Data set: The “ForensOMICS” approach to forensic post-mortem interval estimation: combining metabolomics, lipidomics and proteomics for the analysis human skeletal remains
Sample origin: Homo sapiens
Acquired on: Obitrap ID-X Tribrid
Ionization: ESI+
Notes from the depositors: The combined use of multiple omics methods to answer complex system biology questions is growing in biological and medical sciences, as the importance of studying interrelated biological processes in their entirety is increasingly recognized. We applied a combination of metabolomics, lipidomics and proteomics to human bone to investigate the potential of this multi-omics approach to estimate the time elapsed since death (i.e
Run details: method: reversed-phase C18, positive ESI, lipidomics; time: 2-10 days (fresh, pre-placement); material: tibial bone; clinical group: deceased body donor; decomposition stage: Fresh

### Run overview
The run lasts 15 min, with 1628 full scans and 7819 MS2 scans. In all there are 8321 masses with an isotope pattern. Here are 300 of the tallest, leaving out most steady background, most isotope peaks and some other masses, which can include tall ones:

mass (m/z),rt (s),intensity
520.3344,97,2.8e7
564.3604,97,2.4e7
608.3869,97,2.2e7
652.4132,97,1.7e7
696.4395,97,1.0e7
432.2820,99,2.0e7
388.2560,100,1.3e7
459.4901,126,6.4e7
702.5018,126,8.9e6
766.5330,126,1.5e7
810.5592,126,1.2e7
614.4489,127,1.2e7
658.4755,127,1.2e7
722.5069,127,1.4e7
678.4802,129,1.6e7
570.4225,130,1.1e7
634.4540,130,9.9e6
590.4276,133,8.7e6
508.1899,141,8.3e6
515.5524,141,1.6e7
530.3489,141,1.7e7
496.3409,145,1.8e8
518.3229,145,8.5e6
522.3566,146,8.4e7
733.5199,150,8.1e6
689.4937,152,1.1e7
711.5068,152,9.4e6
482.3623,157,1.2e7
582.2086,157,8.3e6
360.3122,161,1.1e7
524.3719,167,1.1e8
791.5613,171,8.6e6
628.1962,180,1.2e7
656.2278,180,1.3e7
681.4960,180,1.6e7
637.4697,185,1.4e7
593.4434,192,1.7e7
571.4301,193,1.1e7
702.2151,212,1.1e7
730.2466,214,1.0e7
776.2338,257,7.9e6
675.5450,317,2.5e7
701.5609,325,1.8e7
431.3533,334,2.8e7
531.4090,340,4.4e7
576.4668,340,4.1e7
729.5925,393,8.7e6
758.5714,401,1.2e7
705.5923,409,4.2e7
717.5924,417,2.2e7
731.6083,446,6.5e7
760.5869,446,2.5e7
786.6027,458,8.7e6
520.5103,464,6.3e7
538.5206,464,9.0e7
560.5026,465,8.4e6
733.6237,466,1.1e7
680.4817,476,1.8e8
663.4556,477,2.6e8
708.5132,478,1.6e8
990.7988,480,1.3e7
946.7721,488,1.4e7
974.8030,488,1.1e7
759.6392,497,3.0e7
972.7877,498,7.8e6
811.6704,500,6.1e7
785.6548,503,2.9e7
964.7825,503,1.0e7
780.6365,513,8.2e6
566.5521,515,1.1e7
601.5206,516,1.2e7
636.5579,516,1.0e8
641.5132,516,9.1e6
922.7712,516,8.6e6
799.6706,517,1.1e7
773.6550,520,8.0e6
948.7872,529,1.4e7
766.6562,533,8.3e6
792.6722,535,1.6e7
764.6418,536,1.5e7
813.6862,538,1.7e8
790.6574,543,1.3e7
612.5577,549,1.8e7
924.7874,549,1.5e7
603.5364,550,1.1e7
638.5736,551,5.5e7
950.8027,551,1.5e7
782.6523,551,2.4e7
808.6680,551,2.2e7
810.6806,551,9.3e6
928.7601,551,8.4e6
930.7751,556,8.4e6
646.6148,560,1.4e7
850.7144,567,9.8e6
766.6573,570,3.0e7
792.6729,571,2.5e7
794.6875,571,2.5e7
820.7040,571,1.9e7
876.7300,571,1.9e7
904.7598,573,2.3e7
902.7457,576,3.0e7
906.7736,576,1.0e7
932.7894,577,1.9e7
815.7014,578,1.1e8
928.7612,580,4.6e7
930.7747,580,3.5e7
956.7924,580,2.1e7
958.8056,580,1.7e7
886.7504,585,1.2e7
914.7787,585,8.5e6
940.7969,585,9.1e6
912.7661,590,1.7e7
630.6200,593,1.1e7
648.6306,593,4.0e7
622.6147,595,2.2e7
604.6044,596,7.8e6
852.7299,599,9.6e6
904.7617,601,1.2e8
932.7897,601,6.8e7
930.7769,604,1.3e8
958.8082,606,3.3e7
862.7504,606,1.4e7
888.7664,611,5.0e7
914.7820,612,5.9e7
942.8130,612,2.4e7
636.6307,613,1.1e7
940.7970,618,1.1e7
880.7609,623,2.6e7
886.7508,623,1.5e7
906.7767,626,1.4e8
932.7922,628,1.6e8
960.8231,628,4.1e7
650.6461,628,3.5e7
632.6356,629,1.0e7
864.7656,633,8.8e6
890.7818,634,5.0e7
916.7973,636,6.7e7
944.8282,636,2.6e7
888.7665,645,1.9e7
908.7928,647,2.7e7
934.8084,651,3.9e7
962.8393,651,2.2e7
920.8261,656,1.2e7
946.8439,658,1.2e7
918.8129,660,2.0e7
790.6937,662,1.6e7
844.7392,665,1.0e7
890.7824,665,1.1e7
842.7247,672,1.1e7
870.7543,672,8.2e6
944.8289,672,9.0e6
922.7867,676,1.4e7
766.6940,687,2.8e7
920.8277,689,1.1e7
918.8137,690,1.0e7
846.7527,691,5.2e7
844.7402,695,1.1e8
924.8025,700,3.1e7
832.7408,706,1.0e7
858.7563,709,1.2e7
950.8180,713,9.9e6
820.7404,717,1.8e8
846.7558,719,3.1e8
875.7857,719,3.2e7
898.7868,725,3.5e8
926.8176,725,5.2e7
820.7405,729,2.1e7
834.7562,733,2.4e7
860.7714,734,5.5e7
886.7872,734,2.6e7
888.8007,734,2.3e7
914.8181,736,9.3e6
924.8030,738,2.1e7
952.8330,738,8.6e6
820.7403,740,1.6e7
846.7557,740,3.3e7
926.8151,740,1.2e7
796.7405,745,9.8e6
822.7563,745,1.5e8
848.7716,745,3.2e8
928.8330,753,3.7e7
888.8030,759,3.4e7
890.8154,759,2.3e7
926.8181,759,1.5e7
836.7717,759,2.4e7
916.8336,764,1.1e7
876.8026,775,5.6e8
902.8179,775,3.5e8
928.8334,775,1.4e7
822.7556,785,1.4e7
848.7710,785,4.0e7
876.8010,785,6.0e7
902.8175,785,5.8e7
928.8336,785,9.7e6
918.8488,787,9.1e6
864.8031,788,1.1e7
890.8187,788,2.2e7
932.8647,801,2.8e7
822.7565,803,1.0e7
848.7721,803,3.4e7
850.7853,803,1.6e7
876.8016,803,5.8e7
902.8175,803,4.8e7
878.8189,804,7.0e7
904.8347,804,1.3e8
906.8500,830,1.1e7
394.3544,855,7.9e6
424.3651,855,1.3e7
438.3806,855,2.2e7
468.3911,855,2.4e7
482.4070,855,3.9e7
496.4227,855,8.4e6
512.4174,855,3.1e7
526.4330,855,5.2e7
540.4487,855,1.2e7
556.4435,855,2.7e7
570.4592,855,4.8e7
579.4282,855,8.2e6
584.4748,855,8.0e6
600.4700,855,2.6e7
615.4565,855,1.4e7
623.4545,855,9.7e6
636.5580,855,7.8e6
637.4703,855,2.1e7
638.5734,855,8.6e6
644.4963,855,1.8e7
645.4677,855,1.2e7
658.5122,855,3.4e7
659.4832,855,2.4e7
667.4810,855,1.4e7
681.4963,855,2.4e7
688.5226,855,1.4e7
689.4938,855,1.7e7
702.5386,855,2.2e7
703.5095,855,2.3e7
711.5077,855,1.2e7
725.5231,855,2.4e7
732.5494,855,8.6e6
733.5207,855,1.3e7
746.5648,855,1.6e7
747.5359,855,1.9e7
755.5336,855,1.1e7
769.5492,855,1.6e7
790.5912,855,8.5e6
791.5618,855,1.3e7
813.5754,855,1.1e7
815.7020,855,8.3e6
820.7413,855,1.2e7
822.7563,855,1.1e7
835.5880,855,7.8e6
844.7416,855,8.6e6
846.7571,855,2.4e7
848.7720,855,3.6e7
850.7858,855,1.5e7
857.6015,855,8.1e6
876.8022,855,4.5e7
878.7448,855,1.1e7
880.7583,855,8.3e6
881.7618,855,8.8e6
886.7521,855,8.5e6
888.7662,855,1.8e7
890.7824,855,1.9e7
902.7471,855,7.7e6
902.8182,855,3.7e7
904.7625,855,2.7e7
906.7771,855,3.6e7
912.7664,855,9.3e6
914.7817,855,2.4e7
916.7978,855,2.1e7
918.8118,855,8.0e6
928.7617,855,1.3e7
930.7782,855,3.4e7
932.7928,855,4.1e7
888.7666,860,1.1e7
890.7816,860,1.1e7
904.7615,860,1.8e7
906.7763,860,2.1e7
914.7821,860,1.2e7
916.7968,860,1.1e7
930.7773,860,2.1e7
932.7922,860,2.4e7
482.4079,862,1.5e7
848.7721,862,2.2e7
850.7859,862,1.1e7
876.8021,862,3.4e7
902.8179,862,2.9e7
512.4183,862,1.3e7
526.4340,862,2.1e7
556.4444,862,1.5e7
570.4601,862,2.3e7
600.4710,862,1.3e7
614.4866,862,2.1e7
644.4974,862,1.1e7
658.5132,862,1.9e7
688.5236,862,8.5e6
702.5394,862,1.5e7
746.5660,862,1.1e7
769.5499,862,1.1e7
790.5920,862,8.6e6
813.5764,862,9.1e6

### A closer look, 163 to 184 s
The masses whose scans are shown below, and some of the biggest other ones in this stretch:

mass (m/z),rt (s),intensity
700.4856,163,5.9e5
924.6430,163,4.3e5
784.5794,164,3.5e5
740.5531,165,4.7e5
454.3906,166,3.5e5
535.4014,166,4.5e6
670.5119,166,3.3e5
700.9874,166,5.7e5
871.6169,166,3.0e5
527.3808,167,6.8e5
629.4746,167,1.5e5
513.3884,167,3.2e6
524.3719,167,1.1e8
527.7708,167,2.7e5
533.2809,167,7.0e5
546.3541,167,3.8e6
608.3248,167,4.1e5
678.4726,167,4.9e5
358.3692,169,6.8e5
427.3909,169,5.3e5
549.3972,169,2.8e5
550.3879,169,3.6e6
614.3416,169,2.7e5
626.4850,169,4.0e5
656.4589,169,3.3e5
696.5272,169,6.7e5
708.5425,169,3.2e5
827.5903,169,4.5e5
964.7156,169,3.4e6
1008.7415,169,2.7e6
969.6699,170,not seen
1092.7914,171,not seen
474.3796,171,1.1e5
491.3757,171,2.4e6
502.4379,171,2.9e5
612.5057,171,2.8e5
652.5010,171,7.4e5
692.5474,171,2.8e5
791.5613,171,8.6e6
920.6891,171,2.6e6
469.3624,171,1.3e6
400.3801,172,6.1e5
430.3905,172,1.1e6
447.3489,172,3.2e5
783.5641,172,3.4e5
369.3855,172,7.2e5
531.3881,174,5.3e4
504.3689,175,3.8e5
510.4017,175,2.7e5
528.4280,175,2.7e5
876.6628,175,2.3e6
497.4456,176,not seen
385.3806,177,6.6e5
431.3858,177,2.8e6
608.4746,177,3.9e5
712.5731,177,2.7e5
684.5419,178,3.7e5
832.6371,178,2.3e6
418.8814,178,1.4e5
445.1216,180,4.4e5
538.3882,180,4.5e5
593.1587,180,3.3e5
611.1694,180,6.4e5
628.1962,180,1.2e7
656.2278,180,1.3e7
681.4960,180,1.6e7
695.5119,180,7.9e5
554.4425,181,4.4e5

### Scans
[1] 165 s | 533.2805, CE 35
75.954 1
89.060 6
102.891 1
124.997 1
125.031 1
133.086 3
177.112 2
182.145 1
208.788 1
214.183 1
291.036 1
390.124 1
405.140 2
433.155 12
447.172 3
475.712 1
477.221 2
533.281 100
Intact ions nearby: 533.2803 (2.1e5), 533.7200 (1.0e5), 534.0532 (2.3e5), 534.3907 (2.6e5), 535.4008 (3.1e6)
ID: Likely formula C35H36N2O3 ([M+H]+, ion C35H37N2O3+). Estimated probability 0.86.
Fragment ions:
- 533.281 C35H37N2O3+ (precursor)
- 447.172 C29H23N2O3+
- 433.155 C28H21N2O3+
- 390.124 C27H18O3+•

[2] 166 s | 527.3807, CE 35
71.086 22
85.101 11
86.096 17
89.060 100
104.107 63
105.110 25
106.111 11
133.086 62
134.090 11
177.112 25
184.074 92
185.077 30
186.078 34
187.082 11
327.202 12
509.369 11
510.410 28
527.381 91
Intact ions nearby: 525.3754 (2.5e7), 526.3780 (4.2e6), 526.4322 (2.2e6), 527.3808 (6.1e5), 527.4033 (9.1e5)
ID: Small ions: 104.107 C5H14NO+, 89.060 C4H9O2+, 86.096 C5H12N+, 85.101 C6H13+, 71.086 C5H11+. Commonly read as 104.107 (choline), 89.060 (polyethylene glycol unit), though other structures fit. The spectrum may be mixed.

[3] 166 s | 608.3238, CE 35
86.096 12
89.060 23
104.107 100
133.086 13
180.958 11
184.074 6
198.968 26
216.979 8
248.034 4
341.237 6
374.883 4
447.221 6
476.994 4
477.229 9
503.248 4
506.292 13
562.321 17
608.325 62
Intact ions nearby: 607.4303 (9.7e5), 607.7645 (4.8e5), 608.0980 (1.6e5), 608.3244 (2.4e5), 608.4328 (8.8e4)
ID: Small ions: 104.107 C5H14NO+, 89.060 C4H9O2+, 86.096 C5H12N+. Commonly read as 104.107 (choline), 89.060 (polyethylene glycol unit), though other structures fit. The spectrum may be mixed.

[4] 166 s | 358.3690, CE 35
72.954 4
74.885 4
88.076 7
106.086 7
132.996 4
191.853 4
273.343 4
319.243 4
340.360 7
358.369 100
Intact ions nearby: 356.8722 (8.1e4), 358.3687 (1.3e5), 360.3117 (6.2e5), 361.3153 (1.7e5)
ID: Ion formula probably C22H48NO2+.

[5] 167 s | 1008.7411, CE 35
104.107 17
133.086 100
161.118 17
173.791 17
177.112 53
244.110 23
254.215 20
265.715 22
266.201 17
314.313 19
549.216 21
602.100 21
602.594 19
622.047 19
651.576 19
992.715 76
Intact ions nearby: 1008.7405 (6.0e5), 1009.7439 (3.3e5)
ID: Small ions: 161.118 C8H17O3+, 104.107 C5H14NO+. Commonly read as 104.107 (choline), though other structures fit.

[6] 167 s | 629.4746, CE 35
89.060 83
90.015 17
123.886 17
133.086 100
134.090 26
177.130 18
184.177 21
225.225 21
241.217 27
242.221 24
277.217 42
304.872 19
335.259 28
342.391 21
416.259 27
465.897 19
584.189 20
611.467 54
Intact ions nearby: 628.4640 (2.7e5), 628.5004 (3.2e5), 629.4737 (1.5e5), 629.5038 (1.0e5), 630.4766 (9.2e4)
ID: Small ions: 89.060 C4H9O2+. Commonly read as 89.060 (polyethylene glycol unit), though other structures fit. The spectrum may be mixed.

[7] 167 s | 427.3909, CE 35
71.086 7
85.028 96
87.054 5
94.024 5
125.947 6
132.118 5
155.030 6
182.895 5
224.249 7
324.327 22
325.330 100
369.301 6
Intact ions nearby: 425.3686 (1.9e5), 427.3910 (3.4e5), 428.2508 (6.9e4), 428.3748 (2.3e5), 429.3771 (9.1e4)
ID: Likely formula C25H50N2O3 ([M+H]+, ion C25H51N2O3+). This scan alone may not settle the call. Estimated probability 0.72.
Chance of each structure for C25H50N2O3 [M+H]+:
- carboxymethyl-dimethyl-[3-(octadecanoylamino)propyl]azanium, CCCCCCCCCCCCCCCCCC(=O)NCCC[N+](C)(C)CC(=O)[O-], p=14%
- other, p=86%
Fragment ions:
- 324.327 C21H42NO+
- 85.028 C4H5O2+
- 71.086 C5H11+

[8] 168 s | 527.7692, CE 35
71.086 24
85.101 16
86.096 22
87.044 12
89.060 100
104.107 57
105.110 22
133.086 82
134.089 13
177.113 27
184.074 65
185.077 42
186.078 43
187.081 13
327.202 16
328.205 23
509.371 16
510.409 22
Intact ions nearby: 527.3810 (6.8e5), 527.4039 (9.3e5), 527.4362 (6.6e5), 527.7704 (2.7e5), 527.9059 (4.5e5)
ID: Small ions: 104.107 C5H14NO+, 89.060 C4H9O2+, 87.044 C4H7O2+, 86.096 C5H12N+, 85.101 C6H13+, 71.086 C5H11+. Commonly read as 104.107 (choline), 89.060 (polyethylene glycol unit), though other structures fit. The spectrum may be mixed.

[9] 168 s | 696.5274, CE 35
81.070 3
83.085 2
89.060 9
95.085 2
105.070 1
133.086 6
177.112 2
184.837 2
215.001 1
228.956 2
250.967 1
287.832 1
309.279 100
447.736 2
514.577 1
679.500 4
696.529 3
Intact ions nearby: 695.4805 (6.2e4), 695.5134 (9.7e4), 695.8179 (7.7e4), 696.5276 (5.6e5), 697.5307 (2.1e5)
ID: Tentatively CCCCCCCCC=CCCCCCCCC(=O)OCCOCCOCCOCCOCCOCCOCCOCCOCCO or a related isomer (C36H70O11, [M+NH4]+). Estimated probability 0.63.
Fragment ions:
- 696.529 C36H74NO11+ (precursor)
- 679.500 C36H71O11+
- 309.279 C20H37O2+
- 89.060 C4H9O2+

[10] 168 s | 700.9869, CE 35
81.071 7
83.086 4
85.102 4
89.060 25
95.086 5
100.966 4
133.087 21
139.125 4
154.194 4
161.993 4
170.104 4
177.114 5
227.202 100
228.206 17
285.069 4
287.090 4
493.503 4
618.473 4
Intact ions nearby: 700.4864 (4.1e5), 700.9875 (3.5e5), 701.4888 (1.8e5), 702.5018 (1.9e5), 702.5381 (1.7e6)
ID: Small ions: 95.086 C7H11+, 89.060 C4H9O2+, 81.071 C6H9+. Commonly read as 89.060 (polyethylene glycol unit), though other structures fit. The spectrum may be mixed.

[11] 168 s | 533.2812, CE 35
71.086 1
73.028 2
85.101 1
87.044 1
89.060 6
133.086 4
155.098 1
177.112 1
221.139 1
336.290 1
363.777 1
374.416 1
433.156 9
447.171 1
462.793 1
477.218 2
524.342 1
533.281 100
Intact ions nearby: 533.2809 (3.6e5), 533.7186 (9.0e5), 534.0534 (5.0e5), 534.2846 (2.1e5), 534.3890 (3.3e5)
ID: Likely formula C35H36N2O3 ([M+H]+, ion C35H37N2O3+). This scan alone may not settle the call. Estimated probability 0.81. The spectrum may be mixed.
Chance of each structure for C35H36N2O3 [M+H]+:
- 2-Anilino-3-methyl-6-(dibutylamino)fluoran, CCCCN(CCCC)c1ccc2c(c1)Oc1cc(C)c(Nc3ccccc3)cc1C21OC(=O)c2ccccc21, p=22%
- CCCCCCN(CC)c1ccc2c(c1)Oc1cc(C)c(Nc3ccccc3)cc1C21OC(=O)c2ccccc21, p=8%
- CCCCN(CCCC)c1ccc2c(c1)Oc1cc(Nc3ccccc3)c(C)cc1C21OC(=O)c2ccccc21, p=3%
- CCCCN(CCCC)c1ccc2c(c1)C1(OC(=O)c3ccccc31)c1cc(Nc3ccccc3)c(C)cc1O2, p=3%
- other, p=64%
Fragment ions:
- 533.281 C35H37N2O3+ (precursor)
- 477.218 C31H29N2O3+
- 447.171 C29H23N2O3+
- 433.156 C28H21N2O3+
- 87.044 C4H7O2+
- 85.101 C6H13+
- 73.028 C3H5O2+
- 71.086 C5H11+

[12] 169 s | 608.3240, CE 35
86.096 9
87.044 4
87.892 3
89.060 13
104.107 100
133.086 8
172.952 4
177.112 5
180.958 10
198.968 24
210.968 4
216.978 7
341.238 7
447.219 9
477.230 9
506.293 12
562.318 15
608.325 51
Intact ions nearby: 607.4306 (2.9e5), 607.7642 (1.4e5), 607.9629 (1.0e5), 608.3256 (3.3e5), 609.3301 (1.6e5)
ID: Precursor loses CH2O2 to 562.318. Small ions: 104.107 C5H14NO+, 89.060 C4H9O2+, 86.096 C5H12N+. Commonly read as 104.107 (choline), though other structures fit. Tentative formulas, best first: C30H51NNaO8S+, score 0.25.

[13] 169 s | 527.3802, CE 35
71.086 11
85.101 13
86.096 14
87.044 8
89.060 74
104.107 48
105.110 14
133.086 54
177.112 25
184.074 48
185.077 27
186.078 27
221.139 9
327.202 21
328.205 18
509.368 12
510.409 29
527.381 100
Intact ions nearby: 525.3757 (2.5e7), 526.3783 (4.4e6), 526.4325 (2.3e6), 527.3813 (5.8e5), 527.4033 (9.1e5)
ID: Small ions: 104.107 C5H14NO+, 89.060 C4H9O2+, 87.044 C4H7O2+, 86.096 C5H12N+, 85.101 C6H13+, 71.086 C5H11+. Commonly read as 104.107 (choline), 89.060 (polyethylene glycol unit), though other structures fit. The spectrum may be mixed.

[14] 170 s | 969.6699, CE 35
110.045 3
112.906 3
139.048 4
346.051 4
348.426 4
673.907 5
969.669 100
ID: Composition C48H98NaO17+; not identified further. This ion alone may not settle the call.

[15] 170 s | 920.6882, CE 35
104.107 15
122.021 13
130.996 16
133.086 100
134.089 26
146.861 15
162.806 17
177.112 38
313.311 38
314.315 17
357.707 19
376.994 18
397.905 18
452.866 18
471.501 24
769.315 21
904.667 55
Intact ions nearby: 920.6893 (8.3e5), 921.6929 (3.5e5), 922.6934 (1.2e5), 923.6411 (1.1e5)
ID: Composition C46H98NO16+; not identified further. This scan alone may not settle the call.

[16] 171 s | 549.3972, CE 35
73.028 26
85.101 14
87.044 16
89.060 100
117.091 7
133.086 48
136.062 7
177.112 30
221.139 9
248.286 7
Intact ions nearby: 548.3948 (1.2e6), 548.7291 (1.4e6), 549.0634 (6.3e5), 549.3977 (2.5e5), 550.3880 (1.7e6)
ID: Small ions: 136.062 C5H6N5+, 117.091 C6H13O2+, 89.060 C4H9O2+, 87.044 C4H7O2+, 85.101 C6H13+, 73.028 C3H5O2+. Commonly read as 89.060 (polyethylene glycol unit), though other structures fit. The spectrum may be mixed.

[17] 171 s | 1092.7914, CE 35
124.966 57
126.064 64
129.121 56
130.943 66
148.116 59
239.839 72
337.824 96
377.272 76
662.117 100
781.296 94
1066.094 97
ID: Ion formula probably C54H116N3O14P2+. This ion alone may not settle the call. Much of the strong signal is not assigned to this ion.

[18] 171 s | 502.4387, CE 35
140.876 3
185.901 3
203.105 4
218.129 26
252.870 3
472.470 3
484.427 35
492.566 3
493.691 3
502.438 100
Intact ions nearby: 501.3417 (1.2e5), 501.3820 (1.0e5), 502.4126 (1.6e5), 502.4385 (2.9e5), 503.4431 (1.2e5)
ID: Precursor loses H2O to 484.427. Tentative formulas, best first: C31H56N3O2+, score 0.79. If right, neutral C31H55N3O2, [M+H]+. Assuming C31H56N3O2+: peaks explained: 484.427 C31H54N3O+, 218.129 C12H16N3O+.

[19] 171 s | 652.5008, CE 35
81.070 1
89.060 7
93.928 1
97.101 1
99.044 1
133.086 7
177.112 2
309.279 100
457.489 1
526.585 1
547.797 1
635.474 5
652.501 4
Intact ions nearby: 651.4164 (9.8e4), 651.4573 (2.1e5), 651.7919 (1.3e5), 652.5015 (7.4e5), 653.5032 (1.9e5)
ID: Tentatively CCCCCCCCC=CCCCCCCCC(=O)OCCOCCOCCOCCOCCOCCOCCOCCO or a related isomer (C34H66O10, [M+NH4]+). Estimated probability 0.57.
Fragment ions:
- 652.501 C34H70NO10+ (precursor)
- 635.474 C34H67O10+
- 309.279 C20H37O2+

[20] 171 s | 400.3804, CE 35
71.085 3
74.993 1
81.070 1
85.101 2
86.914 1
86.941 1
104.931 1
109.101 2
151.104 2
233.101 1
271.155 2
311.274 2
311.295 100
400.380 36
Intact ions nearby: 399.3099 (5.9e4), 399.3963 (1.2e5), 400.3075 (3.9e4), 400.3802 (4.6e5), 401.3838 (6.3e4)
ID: Tentatively 2-hydroxyethyl-dimethyl-(2-octadecanoyloxyethyl)azanium, CCCCCCCCCCCCCCCCCC(=O)OCC[N+](C)(C)CCO or a related isomer (C24H50NO3, [M]+). Estimated probability 0.51.
Chance of each structure for C24H50NO3 [M]+:
- 2-hydroxyethyl-dimethyl-(2-octadecanoyloxyethyl)azanium, CCCCCCCCCCCCCCCCCC(=O)OCC[N+](C)(C)CCO, p=41%
- other, p=59%
Fragment ions:
- 400.380 C24H50NO3+ (precursor)
- 311.295 C20H39O2+

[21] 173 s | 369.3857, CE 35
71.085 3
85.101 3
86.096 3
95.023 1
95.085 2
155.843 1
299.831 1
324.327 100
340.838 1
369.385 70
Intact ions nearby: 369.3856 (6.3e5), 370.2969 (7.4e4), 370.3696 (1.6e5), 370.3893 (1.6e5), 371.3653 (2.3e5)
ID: Likely Stearamidopropyl dimethylamine, CCCCCCCCCCCCCCCCCC(=O)NCCCN(C)C or a close isomer (C23H48N2O, [M+H]+). Estimated probability 0.81.
Fragment ions:
- 369.385 C23H49N2O+ (precursor)
- 324.327 C21H42NO+

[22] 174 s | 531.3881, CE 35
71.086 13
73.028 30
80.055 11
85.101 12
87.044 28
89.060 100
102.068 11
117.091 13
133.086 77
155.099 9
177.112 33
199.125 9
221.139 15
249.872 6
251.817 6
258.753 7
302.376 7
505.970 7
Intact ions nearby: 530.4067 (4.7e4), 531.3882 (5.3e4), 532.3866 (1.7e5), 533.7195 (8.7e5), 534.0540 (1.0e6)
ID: Small ions: 117.091 C6H13O2+, 89.060 C4H9O2+, 87.044 C4H7O2+, 85.101 C6H13+, 73.028 C3H5O2+, 71.086 C5H11+. Commonly read as 89.060 (polyethylene glycol unit), though other structures fit.

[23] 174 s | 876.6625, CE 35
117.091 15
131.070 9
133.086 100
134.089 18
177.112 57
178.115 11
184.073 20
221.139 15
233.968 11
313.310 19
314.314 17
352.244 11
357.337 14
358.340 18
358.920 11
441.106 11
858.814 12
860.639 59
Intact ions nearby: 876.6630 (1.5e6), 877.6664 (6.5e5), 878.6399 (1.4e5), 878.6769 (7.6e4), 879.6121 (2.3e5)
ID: Tentatively CCCCCCCCCCCCCCCCOCCOCCOCCOCCOCCOCCOCCOCCOCCOCCOCCOCCOCCOCCO or a related isomer (C44H90O15, [M+NH4]+). Estimated probability 0.54.
Fragment ions:
- 357.337 C22H45O3+
- 313.310 C20H41O2+
- 221.139 C10H21O5+
- 177.112 C8H17O4+
- 131.070 C6H11O3+
- 117.091 C6H13O2+

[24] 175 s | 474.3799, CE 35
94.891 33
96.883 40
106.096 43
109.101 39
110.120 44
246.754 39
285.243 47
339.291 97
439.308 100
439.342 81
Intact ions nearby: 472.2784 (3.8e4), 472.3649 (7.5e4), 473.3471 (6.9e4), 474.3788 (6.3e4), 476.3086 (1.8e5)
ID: Ion formula probably C26H52NO6+. This scan alone may not settle the call.

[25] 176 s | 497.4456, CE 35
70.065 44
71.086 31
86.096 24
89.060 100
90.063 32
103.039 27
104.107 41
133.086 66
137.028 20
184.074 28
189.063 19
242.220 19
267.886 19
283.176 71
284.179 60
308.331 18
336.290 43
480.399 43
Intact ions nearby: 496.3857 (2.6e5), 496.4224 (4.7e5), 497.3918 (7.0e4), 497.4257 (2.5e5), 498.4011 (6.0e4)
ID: Small ions: 104.107 C5H14NO+, 103.039 C4H7O3+, 89.060 C4H9O2+, 86.096 C5H12N+, 71.086 C5H11+, 70.065 C4H8N+. Commonly read as 104.107 (choline), 89.060 (polyethylene glycol unit), 70.065 (proline immonium), though other structures fit.

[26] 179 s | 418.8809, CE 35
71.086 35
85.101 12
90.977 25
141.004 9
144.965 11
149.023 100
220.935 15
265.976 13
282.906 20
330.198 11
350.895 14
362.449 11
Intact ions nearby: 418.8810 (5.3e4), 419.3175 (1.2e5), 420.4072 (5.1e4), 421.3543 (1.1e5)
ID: Small ions: 85.101 C6H13+, 71.086 C5H11+. The spectrum may be mixed.

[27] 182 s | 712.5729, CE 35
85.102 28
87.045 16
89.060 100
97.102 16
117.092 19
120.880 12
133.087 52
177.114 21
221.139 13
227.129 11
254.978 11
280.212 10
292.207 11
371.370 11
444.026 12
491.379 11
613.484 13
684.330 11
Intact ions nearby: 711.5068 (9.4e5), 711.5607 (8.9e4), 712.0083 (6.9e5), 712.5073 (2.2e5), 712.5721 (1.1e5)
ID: Small ions: 97.102 C7H13+, 89.060 C4H9O2+, 87.045 C4H7O2+, 85.102 C6H13+. Commonly read as 89.060 (polyethylene glycol unit), though other structures fit. The spectrum may be mixed.

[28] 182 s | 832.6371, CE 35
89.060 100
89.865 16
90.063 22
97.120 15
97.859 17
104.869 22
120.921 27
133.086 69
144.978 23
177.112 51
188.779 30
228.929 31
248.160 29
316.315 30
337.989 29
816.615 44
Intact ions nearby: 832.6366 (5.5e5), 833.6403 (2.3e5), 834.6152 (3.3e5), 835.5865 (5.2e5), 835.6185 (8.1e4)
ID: Ion formula probably C42H90NO14+. This scan alone may not settle the call.

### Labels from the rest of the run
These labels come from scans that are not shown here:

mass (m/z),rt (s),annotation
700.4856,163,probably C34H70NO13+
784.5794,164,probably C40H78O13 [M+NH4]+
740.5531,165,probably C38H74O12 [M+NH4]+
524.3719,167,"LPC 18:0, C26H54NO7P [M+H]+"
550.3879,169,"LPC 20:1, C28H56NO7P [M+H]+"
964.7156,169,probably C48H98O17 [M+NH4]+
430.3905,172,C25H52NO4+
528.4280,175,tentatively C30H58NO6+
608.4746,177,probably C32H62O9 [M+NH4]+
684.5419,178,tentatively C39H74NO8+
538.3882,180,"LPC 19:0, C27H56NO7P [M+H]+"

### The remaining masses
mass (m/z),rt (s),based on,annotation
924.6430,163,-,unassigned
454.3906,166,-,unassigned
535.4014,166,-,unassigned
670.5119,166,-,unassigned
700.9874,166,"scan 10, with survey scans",probably an isotope peak of 700.4856
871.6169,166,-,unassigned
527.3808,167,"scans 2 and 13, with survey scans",probably an isotope peak of 524.3719
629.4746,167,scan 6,unassigned
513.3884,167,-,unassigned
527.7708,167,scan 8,unassigned
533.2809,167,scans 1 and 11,probably C35H36N2O3 [M+H]+
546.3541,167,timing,probably [M+Na]+ of the molecule that gives 524.3719 (LPC 18:0)
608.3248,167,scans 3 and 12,unassigned
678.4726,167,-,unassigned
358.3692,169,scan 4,tentatively C22H48NO2+
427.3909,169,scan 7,probably C25H50N2O3 [M+H]+
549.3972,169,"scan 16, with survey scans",probably an isotope peak of 548.3947
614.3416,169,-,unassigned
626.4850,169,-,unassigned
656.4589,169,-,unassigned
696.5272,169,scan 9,"tentatively CCCCCCCCC=CCCCCCCCC(=O)OCCOCCOCCOCCOCCOCCOCCOCCOCCO or an isomer, C36H70O11 [M+NH4]+, usually a lab contaminant"
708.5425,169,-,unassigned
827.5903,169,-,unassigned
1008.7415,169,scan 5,unassigned
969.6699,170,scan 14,"probably C48H98NaO17+ (not in the survey scan, so doubtful)"
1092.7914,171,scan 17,"tentatively C54H116N3O14P2+ (the spectrum may be mixed) (not in the survey scan, so doubtful)"
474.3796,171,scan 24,tentatively C26H52NO6+
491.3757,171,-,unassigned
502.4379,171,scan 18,unassigned
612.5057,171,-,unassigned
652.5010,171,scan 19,"tentatively CCCCCCCCC=CCCCCCCCC(=O)OCCOCCOCCOCCOCCOCCOCCOCCO or an isomer, C34H66O10 [M+NH4]+, usually a lab contaminant"
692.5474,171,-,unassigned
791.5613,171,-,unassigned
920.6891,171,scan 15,probably C46H98NO16+
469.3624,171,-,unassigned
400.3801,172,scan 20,"tentatively 2-hydroxyethyl-dimethyl-(2-octadecanoyloxyethyl)azanium or an isomer, C24H50NO3 [M]+, usually a lab contaminant"
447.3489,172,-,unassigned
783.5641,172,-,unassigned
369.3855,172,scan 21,"likely Stearamidopropyl dimethylamine or an isomer, C23H48N2O [M+H]+, usually a lab contaminant"
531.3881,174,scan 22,unassigned
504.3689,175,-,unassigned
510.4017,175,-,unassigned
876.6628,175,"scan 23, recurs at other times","tentatively CCCCCCCCCCCCCCCCOCCOCCOCCOCCOCCOCCOCCOCCOCCOCCOCCOCCOCCOCCO or an isomer, C44H90O15 [M+NH4]+, usually a lab contaminant (perhaps background, or a peak's tail)"
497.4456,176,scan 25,unassigned
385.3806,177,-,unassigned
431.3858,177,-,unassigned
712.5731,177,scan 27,unassigned
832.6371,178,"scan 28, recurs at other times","tentatively C42H90NO14+ (perhaps background, or a peak's tail)"
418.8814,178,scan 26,unassigned
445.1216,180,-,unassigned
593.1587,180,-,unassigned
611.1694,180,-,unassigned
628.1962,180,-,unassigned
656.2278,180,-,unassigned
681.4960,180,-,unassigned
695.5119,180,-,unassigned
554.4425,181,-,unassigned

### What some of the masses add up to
- At 167 s, 2 masses probably come from one molecule, LPC 18:0 (C26H54NO7P): 524.3719 [M+H]+ and 546.3541 [M+Na]+.